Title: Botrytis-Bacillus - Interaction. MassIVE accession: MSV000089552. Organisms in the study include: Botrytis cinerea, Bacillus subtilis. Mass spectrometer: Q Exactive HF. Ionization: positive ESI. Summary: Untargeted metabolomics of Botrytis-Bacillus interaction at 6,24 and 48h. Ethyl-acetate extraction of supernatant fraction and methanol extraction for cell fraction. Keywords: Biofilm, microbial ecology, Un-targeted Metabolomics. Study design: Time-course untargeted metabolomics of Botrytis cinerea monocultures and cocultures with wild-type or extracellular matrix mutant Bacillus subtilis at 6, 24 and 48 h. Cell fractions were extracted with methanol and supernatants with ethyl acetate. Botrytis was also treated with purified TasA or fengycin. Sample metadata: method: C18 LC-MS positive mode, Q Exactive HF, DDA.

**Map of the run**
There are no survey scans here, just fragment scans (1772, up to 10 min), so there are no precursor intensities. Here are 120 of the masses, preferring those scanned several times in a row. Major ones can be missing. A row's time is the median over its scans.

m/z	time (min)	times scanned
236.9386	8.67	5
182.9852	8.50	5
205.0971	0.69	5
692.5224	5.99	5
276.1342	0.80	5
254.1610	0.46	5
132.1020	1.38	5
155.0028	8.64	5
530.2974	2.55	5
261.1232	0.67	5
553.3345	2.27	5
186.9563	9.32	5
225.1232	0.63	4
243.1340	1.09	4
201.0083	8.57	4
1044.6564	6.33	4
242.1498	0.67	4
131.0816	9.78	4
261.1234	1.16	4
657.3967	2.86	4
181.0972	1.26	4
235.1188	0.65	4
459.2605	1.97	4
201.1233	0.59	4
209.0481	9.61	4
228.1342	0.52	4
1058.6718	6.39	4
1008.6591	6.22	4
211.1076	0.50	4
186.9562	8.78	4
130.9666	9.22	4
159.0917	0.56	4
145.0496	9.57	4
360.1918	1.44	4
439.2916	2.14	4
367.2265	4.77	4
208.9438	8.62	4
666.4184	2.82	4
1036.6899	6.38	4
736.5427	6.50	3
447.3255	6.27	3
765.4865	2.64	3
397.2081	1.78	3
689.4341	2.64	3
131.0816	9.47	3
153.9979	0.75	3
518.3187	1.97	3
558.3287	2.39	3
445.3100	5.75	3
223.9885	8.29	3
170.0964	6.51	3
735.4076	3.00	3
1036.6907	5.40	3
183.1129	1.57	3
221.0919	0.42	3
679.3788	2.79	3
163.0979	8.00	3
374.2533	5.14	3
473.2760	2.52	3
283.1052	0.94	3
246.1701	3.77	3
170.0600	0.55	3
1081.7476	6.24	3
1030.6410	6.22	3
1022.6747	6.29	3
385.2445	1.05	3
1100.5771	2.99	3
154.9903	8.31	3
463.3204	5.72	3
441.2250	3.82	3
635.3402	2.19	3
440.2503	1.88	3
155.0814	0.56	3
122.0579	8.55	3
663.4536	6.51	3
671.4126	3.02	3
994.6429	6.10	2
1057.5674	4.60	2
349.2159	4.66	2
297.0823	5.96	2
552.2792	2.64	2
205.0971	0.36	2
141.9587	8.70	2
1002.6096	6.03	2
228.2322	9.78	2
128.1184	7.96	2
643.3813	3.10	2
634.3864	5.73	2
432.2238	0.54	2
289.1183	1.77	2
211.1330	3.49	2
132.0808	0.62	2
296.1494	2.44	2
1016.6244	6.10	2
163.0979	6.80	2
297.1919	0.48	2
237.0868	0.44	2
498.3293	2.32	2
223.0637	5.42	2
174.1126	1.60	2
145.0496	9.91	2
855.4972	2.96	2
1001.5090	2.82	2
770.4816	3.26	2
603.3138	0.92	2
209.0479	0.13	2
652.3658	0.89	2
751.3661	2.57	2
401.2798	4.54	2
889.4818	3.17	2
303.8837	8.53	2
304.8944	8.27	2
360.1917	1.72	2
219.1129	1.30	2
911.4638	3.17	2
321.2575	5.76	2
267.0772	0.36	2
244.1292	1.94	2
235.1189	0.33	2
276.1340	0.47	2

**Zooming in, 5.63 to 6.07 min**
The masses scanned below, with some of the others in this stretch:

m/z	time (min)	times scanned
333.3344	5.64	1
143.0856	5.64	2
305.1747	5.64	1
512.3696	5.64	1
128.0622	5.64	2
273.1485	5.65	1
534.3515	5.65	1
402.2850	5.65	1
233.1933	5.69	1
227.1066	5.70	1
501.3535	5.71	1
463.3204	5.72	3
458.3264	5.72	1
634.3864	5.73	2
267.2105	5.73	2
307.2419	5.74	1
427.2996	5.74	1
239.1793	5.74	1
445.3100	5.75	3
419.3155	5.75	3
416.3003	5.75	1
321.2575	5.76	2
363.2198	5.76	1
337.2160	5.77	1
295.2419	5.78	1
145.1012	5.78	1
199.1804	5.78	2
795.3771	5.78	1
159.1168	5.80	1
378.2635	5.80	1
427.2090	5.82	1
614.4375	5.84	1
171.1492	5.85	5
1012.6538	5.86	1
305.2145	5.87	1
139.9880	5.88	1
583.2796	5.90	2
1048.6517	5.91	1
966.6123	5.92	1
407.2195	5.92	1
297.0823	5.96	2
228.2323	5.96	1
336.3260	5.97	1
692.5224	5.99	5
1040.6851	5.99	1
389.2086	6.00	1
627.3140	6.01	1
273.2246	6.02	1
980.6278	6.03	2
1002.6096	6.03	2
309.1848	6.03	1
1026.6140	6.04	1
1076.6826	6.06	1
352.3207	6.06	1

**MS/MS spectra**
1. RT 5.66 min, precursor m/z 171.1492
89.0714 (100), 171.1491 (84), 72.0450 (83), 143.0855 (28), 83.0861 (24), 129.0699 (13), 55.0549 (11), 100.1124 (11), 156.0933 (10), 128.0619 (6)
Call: Likely formula C9H18N2O ([M+H]+, ion C9H19N2O+). Estimated probability 0.89.
Structure candidates for C9H18N2O [M+H]+, most likely first:
3-Cyclohexyl-1,1-dimethylurea, CN(C)C(=O)NC1CCCCC1 (0.48)
other (0.52)
Annotated peaks:
55.0549 C4H7+
72.0450 C3H6NO+ loss of C6H13N
83.0861 C6H11+ loss of C3H8N2O
89.0714 C3H9N2O+ loss of C6H10
100.1124 C6H14N+ loss of C3H5NO
171.1491 C9H19N2O+ (precursor)

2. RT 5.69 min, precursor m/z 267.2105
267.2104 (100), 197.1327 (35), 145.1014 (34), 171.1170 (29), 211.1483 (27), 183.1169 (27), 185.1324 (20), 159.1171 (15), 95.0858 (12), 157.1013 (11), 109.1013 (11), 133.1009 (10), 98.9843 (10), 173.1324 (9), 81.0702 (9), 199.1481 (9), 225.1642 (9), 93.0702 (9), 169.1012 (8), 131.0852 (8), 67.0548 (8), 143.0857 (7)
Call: Ion formula C20H27+; adduct and structure open. Estimated probability 1.00.
Annotated peaks:
67.0548 C5H7+
81.0702 C6H9+
93.0702 C7H9+
95.0858 C7H11+
109.1013 C8H13+
131.0852 C10H11+
133.1009 C10H13+
143.0857 C11H11+
145.1014 C11H13+
157.1013 C12H13+
159.1171 C12H15+
169.1012 C13H13+ loss of C7H14
171.1170 C13H15+ loss of C7H12
173.1324 C13H17+ loss of C7H10
183.1169 C14H15+ loss of C6H12
185.1324 C14H17+ loss of C6H10
197.1327 C15H17+ loss of C5H10
199.1481 C15H19+ loss of C5H8
211.1483 C16H19+ loss of C4H8
225.1642 C17H21+ loss of C3H6
267.2104 C20H27+ (precursor)

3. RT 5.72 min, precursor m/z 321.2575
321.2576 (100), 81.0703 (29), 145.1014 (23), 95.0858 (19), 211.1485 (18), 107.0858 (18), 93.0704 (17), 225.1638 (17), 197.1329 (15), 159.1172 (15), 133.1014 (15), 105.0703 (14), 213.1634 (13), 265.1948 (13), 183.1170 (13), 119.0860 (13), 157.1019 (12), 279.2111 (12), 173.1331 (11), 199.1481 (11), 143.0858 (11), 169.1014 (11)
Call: Ion formula probably C24H33+. The call may need more than this one scan. Estimated probability 0.72.
Structure candidates for C24H36O2 [M+H-2H2O]+, most likely first:
CC12CCC(O)CC1=CC(O)C1C2CCC2(C)C(C3=CCCC3)CCC12 (0.23)
CC#CC(C)(O)C1CCC2C3CC=C4CC(O)CCC4(C)C3CCC21C (0.05)
CC12CCC(C3=CCCC3)CC1=CC(O)C1C2CCC2(C)C(O)CCC12 (0.05)
other (0.67)
Annotated peaks:
81.0703 C6H9+
93.0704 C7H9+
95.0858 C7H11+
105.0703 C8H9+
107.0858 C8H11+
119.0860 C9H11+
133.1014 C10H13+
143.0858 C11H11+
145.1014 C11H13+
157.1019 C12H13+
159.1172 C12H15+
169.1014 C13H13+
173.1331 C13H17+
183.1170 C14H15+
197.1329 C15H17+
199.1481 C15H19+
211.1485 C16H19+
213.1634 C16H21+
225.1638 C17H21+ loss of C7H12
265.1948 C20H25+ loss of C4H8
279.2111 C21H27+ loss of C3H6
321.2576 C24H33+ (precursor)

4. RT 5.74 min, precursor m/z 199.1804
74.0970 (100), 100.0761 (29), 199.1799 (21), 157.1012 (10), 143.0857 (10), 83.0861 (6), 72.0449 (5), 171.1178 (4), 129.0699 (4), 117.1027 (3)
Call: Tentatively 3-cyclohexyl-1,1-diethylurea, CCN(CC)C(=O)NC1CCCCC1 or a related isomer (C11H22N2O, [M+H]+). Estimated probability 0.50.
Structure candidates for C11H22N2O [M+H]+, most likely first:
3-cyclohexyl-1,1-diethylurea, CCN(CC)C(=O)NC1CCCCC1 (0.37)
other (0.63)
Annotated peaks:
72.0449 C3H6NO+
74.0970 C4H12N+
83.0861 C6H11+
100.0761 C5H10NO+ loss of C6H13N
199.1799 C11H23N2O+ (precursor)

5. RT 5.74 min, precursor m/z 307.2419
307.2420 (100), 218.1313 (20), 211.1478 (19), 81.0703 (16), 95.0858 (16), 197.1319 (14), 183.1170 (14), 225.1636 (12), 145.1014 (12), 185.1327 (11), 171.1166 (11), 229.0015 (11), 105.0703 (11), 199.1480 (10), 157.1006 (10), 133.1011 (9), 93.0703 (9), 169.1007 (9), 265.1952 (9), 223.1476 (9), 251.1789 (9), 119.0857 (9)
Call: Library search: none. Formula: undetermined. Mass differences fit C3H6 to 265.1952, C4H8 to 251.1789. Low-mass fragments fit 171.1166 C13H15+, 145.1014 C11H13+, 133.1011 C10H13+, 119.0857 C9H11+, 105.0703 C8H9+, 95.0858 C7H11+, 93.0703 C7H9+, 81.0703 C6H9+.

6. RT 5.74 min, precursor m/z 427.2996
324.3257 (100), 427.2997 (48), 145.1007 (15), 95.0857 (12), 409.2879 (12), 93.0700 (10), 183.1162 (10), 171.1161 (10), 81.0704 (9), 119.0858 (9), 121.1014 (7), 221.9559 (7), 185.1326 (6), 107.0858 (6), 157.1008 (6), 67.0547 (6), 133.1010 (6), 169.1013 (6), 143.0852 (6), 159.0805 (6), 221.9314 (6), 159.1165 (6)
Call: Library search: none. Formula: undetermined. Low-mass fragments fit 169.1013 C13H13+, 143.0852 C11H11+, 133.1010 C10H13+, 121.1014 C9H13+, 119.0858 C9H11+, 107.0858 C8H11+, 95.0857 C7H11+, 93.0700 C7H9+, 81.0704 C6H9+, 67.0547 C5H7+.

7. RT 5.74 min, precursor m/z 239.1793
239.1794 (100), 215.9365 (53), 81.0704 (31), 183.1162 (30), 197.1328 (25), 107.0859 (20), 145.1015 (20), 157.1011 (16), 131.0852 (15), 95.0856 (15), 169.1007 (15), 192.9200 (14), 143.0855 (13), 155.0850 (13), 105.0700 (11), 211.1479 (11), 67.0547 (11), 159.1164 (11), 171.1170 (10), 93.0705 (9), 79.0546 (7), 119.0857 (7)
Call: Ion formula probably C18H23+. Estimated probability 0.70.
Annotated peaks:
67.0547 C5H7+
79.0546 C6H7+
81.0704 C6H9+
93.0705 C7H9+
95.0856 C7H11+
105.0700 C8H9+
107.0859 C8H11+
119.0857 C9H11+
131.0852 C10H11+
143.0855 C11H11+ loss of C7H12
145.1015 C11H13+ loss of C7H10
155.0850 C12H11+ loss of C6H12
157.1011 C12H13+ loss of C6H10
159.1164 C12H15+ loss of C6H8
169.1007 C13H13+ loss of C5H10
171.1170 C13H15+ loss of C5H8
183.1162 C14H15+ loss of C4H8
197.1328 C15H17+ loss of C3H6
211.1479 C16H19+ loss of C2H4
239.1794 C18H23+ (precursor)

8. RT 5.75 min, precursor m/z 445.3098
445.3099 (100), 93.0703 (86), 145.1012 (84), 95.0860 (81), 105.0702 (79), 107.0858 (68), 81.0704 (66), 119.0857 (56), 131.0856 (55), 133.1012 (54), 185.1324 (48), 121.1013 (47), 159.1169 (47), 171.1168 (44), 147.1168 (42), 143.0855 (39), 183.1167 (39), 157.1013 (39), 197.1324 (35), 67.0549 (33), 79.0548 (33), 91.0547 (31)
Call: Ion formula probably C31H41O2+. Estimated probability 0.55.
Annotated peaks:
67.0549 C5H7+
79.0548 C6H7+
81.0704 C6H9+
91.0547 C7H7+
93.0703 C7H9+
95.0860 C7H11+
105.0702 C8H9+
107.0858 C8H11+
119.0857 C9H11+
121.1013 C9H13+
131.0856 C10H11+
133.1012 C10H13+
143.0855 C11H11+
145.1012 C11H13+
147.1168 C11H15+
157.1013 C12H13+
159.1169 C12H15+
171.1168 C13H15+
183.1167 C14H15+
185.1324 C14H17+
197.1324 C15H17+
445.3099 C31H41O2+ (precursor)

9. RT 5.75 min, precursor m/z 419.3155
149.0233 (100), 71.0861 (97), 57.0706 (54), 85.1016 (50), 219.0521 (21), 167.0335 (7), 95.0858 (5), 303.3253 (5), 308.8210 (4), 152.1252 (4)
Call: Likely formula C26H42O4 ([M+H]+, ion C26H43O4+). Estimated probability 0.97.
Annotated peaks:
57.0706 C4H9+
71.0861 C5H11+
85.1016 C6H13+
95.0858 C7H11+
149.0233 C8H5O3+
167.0335 C8H7O4+

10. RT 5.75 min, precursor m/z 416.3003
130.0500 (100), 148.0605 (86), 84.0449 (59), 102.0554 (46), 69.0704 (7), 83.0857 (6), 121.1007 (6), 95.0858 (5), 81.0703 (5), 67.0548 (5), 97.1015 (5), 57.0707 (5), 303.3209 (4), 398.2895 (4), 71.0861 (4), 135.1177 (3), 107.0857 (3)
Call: Likely formula C22H41NO6 ([M+H]+, ion C22H42NO6+). Estimated probability 0.99.
Structure candidates for C22H41NO6 [M+H]+, most likely first:
CCCCCCCCCCCCCCC(O)CC(=O)NC(CCC(=O)O)C(=O)O (in silico) (0.19)
other (0.81)
Annotated peaks:
57.0707 C4H9+
67.0548 C5H7+
69.0704 C5H9+
71.0861 C5H11+
81.0703 C6H9+
83.0857 C6H11+
84.0449 C4H6NO+
95.0858 C7H11+
97.1015 C7H13+
102.0554 C4H8NO2+
121.1007 C9H13+
130.0500 C5H8NO3+
148.0605 C5H10NO4+
398.2895 C22H40NO5+ loss of H2O

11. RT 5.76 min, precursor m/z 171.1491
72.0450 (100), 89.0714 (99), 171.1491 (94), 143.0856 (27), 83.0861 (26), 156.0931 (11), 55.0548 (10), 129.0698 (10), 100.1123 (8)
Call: Likely formula C9H18N2O ([M+H]+, ion C9H19N2O+). Estimated probability 0.90.
Structure candidates for C9H18N2O [M+H]+, most likely first:
3-Cyclohexyl-1,1-dimethylurea, CN(C)C(=O)NC1CCCCC1 (0.48)
other (0.52)
Annotated peaks:
55.0548 C4H7+
72.0450 C3H6NO+ loss of C6H13N
83.0861 C6H11+ loss of C3H8N2O
89.0714 C3H9N2O+ loss of C6H10
100.1123 C6H14N+ loss of C3H5NO
171.1491 C9H19N2O+ (precursor)

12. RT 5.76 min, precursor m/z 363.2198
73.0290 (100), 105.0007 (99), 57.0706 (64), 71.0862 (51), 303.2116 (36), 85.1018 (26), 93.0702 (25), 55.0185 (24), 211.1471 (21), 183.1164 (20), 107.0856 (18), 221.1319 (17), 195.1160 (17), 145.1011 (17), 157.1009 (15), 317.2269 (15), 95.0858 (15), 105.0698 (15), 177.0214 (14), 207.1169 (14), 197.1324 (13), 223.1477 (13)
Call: Ion formula probably C18H35O5S+. A better scan would help confirm this. Estimated probability 0.78.
Structure candidates for C18H34O5S [M+H]+, most likely first:
CCCCCCCCCCCCOC(=O)CCS(=O)CCC(=O)O (in silico) (0.12)
other (0.88)
Annotated peaks:
55.0185 C3H3O+
57.0706 C4H9+
71.0862 C5H11+
73.0290 C3H5O2+
85.1018 C6H13+
93.0702 C7H9+
95.0858 C7H11+
105.0007 C3H5O2S+
105.0698 C8H9+
107.0856 C8H11+
145.1011 C11H13+
157.1009 C12H13+
177.0214 C6H9O4S+
183.1164 C14H15+
197.1324 C15H17+

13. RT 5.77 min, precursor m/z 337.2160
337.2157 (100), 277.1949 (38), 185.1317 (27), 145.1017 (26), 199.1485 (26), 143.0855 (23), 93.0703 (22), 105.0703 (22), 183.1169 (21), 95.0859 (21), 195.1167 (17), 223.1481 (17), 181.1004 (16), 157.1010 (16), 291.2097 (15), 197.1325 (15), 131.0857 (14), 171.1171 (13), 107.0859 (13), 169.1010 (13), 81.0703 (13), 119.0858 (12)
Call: Ion formula C23H29O2+; adduct and structure open. Estimated probability 0.97.
Annotated peaks:
81.0703 C6H9+
93.0703 C7H9+
95.0859 C7H11+
105.0703 C8H9+
107.0859 C8H11+
119.0858 C9H11+
131.0857 C10H11+
143.0855 C11H11+
145.1017 C11H13+
157.1010 C12H13+
169.1010 C13H13+
171.1171 C13H15+
183.1169 C14H15+
195.1167 C15H15+
197.1325 C15H17+
199.1485 C15H19+
223.1481 C17H19+
277.1949 C21H25+ loss of C2H4O2
337.2157 C23H29O2+ (precursor)

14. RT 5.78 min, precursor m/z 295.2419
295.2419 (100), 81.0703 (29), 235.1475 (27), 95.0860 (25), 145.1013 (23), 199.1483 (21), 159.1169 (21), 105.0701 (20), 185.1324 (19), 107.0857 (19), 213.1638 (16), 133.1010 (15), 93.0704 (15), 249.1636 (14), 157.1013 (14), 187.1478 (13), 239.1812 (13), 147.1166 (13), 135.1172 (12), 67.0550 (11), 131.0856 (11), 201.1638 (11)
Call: Ion formula probably C22H31+. Estimated probability 0.54.
Annotated peaks:
67.0550 C5H7+
81.0703 C6H9+
93.0704 C7H9+
95.0860 C7H11+
105.0701 C8H9+
107.0857 C8H11+
131.0856 C10H11+
133.1010 C10H13+
135.1172 C10H15+
145.1013 C11H13+
147.1166 C11H15+
157.1013 C12H13+
159.1169 C12H15+
185.1324 C14H17+
187.1478 C14H19+
199.1483 C15H19+ loss of C7H12
201.1638 C15H21+ loss of C7H10
213.1638 C16H21+ loss of C6H10
295.2419 C22H31+ (precursor)

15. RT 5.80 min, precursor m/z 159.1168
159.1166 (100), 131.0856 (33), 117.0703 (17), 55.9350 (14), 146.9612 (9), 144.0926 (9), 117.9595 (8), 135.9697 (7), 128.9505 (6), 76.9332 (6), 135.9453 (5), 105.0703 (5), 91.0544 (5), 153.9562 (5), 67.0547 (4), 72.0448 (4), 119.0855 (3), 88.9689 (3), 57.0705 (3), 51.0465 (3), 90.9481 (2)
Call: Ion formula probably C12H15+. A better scan would help confirm this.

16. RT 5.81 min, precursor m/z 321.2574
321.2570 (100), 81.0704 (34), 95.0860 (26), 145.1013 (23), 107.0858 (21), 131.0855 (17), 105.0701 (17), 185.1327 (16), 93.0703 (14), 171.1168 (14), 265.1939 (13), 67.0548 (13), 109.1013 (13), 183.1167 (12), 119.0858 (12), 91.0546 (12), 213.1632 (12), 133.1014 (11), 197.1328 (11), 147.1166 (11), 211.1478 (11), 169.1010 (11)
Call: Ion formula probably C24H33+. Estimated probability 0.56.
Annotated peaks:
67.0548 C5H7+
81.0704 C6H9+
91.0546 C7H7+
93.0703 C7H9+
95.0860 C7H11+
105.0701 C8H9+
107.0858 C8H11+
109.1013 C8H13+
119.0858 C9H11+
131.0855 C10H11+
133.1014 C10H13+
145.1013 C11H13+
147.1166 C11H15+
169.1010 C13H13+
171.1168 C13H15+
183.1167 C14H15+
185.1327 C14H17+
197.1328 C15H17+
211.1478 C16H19+
213.1632 C16H21+
321.2570 C24H33+ (precursor)

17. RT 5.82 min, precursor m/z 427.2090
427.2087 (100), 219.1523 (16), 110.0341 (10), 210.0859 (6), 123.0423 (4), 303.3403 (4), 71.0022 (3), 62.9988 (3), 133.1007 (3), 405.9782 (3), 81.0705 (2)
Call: Ion formula probably C23H32NaO6+. A better scan would help confirm this.

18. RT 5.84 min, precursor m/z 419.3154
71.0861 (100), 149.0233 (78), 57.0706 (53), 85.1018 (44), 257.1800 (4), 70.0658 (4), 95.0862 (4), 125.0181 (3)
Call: Likely formula C26H42O4 ([M+H]+, ion C26H43O4+). Estimated probability 0.98.
Annotated peaks:
57.0706 C4H9+
71.0861 C5H11+
85.1018 C6H13+
149.0233 C8H5O3+

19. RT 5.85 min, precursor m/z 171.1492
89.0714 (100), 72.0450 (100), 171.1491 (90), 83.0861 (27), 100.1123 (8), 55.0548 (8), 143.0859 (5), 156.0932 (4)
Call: Likely formula C9H18N2O ([M+H]+, ion C9H19N2O+). Estimated probability 0.90.
Structure candidates for C9H18N2O [M+H]+, most likely first:
3-Cyclohexyl-1,1-dimethylurea, CN(C)C(=O)NC1CCCCC1 (0.28)
other (0.72)
Annotated peaks:
55.0548 C4H7+
72.0450 C3H6NO+ loss of C6H13N
83.0861 C6H11+ loss of C3H8N2O
89.0714 C3H9N2O+ loss of C6H10
100.1123 C6H14N+ loss of C3H5NO
171.1491 C9H19N2O+ (precursor)

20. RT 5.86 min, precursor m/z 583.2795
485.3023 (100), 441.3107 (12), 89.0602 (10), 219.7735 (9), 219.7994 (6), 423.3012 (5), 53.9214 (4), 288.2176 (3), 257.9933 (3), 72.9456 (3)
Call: Ion formula probably C31H45NaO7P+. Estimated probability 0.71.
Structure candidates for C31H45O7P [M+Na]+, most likely first:
Oxydifficidin, C=CC=C(C)CCC1CC=CC=C(C)C(OP(=O)(O)O)CCCC=CC=CC=CC(O)C(C)C(=C)CC(=O)O1 (0.17)
other (0.83)
Annotated peaks:
485.3023 C31H42NaO3+ loss of H3PO4

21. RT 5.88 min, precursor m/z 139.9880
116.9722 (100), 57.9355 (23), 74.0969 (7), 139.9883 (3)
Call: Likely inorganic or metal-containing ion. A better scan would help confirm this. Estimated probability 0.78.

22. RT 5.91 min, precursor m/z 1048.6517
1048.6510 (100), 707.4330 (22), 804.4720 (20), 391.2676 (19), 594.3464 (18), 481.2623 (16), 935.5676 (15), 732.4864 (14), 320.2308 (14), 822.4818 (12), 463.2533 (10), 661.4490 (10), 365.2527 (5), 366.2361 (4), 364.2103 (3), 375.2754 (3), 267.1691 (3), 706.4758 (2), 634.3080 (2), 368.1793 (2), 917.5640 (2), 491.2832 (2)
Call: Tentatively CC(C)CCCCCCCC(O)CC(=O)NC(CCC(=O)O)C(=O)NC(CC(C)C)C(=O)NC(CC(C)C)C(=O)NC(C(=O)NC(CC(=O)O)C(=O)NC(CC(C)C)C(=O)NC(CC(C)C)C(=O)O)C(C)C or a related isomer (C51H91N7O14, [M+Na]+). Estimated probability 0.54.
Annotated peaks:
267.1691 C12H24N2NaO3+
935.5676 C45H80N6NaO13+
1048.6510 C51H91N7NaO14+ (precursor)

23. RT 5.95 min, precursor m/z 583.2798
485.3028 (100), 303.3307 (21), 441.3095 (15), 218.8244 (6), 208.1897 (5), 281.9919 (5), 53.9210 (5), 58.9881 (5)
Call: Likely formula C31H45O7P ([M+Na]+, ion C31H45NaO7P+). Estimated probability 0.71.
Structure candidates for C31H45O7P [M+Na]+, most likely first:
Oxydifficidin, C=CC=C(C)CCC1CC=CC=C(C)C(OP(=O)(O)O)CCCC=CC=CC=CC(O)C(C)C(=C)CC(=O)O1 (0.17)
other (0.83)
Annotated peaks:
485.3028 C31H42NaO3+ loss of H3PO4

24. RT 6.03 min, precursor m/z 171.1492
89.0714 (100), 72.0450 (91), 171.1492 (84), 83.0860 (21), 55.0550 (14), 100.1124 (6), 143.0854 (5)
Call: Likely formula C9H18N2O ([M+H]+, ion C9H19N2O+). Estimated probability 0.90.
Structure candidates for C9H18N2O [M+H]+, most likely first:
3-Cyclohexyl-1,1-dimethylurea, CN(C)C(=O)NC1CCCCC1 (0.28)
other (0.72)
Annotated peaks:
55.0550 C4H7+
72.0450 C3H6NO+ loss of C6H13N
83.0860 C6H11+ loss of C3H8N2O
89.0714 C3H9N2O+ loss of C6H10
100.1124 C6H14N+ loss of C3H5NO
171.1492 C9H19N2O+ (precursor)

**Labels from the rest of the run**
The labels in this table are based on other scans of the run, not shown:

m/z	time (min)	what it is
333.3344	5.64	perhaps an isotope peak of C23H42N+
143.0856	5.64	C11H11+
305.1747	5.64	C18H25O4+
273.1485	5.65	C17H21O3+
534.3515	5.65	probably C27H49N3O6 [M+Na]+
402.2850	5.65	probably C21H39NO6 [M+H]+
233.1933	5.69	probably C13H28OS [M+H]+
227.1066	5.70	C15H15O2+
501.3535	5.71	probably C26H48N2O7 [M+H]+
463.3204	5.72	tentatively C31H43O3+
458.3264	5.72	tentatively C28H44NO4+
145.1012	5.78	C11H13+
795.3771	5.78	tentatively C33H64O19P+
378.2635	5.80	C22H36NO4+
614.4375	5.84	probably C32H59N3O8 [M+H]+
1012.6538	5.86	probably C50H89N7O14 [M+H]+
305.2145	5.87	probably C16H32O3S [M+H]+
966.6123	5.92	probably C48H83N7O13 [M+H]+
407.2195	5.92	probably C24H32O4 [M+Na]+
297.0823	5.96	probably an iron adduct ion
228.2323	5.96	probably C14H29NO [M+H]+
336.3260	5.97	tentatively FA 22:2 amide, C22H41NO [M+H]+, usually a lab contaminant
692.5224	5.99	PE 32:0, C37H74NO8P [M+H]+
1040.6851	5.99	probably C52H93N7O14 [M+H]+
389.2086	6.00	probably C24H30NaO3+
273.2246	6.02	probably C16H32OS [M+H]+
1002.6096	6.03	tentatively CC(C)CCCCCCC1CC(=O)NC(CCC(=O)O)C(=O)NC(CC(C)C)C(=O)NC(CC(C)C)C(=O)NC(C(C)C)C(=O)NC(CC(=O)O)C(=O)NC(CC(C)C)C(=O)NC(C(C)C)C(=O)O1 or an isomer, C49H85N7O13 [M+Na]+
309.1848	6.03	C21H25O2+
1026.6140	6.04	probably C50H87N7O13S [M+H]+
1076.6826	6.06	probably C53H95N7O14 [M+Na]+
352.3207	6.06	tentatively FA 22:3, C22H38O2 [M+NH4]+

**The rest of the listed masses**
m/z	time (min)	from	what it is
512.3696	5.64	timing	probably [M+H]+ of the molecule that gives 534.3515 (C27H49N3O6)
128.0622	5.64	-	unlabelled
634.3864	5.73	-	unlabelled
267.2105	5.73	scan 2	C20H27+
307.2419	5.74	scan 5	unlabelled
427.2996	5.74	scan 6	unlabelled
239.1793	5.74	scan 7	tentatively C18H23+
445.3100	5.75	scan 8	tentatively C31H41O2+
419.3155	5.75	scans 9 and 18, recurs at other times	probably C26H42O4 [M+H]+ (perhaps background, or a peak's tail)
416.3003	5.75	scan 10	probably C22H41NO6 [M+H]+
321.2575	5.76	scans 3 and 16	tentatively C24H33+
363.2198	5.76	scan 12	tentatively C18H35O5S+
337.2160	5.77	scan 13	C23H29O2+
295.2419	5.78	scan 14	tentatively C22H31+
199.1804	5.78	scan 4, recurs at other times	tentatively 3-cyclohexyl-1,1-diethylurea or an isomer, C11H22N2O [M+H]+ (perhaps background, or a peak's tail)
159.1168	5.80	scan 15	tentatively C12H15+
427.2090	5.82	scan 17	tentatively C23H32NaO6+
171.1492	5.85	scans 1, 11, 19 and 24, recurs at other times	probably C9H18N2O [M+H]+ (perhaps background, or a peak's tail)
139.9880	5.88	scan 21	probably an inorganic or metal-containing ion
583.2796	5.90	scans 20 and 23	probably C31H45O7P [M+Na]+
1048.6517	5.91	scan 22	tentatively CC(C)CCCCCCCC(O)CC(=O)NC(CCC(=O)O)C(=O)NC(CC(C)C)C(=O)NC(CC(C)C)C(=O)NC(C(=O)NC(CC(=O)O)C(=O)NC(CC(C)C)C(=O)NC(CC(C)C)C(=O)O)C(C)C or an isomer, C51H91N7O14 [M+Na]+
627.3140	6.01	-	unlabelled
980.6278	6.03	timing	probably [M+H]+ of the molecule that gives 1002.6096 (C49H85N7O13)

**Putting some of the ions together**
- At 5.65 min, 2 masses probably come from one molecule, C27H49N3O6: 534.3515 [M+Na]+ and 512.3696 [M+H]+.
- At 6.03 min, 2 masses probably come from one molecule, tentatively CC(C)CCCCCCC1CC(=O)NC(CCC(=O)O)C(=O)NC(CC(C)C)C(=O)NC(CC(C)C)C(=O)NC(C(C)C)C(=O)NC(CC(=O)O)C(=O)NC(CC(C)C)C(=O)NC(C(C)C)C(=O)O1 or an isomer (C49H85N7O13): 1002.6096 [M+Na]+ and 980.6278 [M+H]+.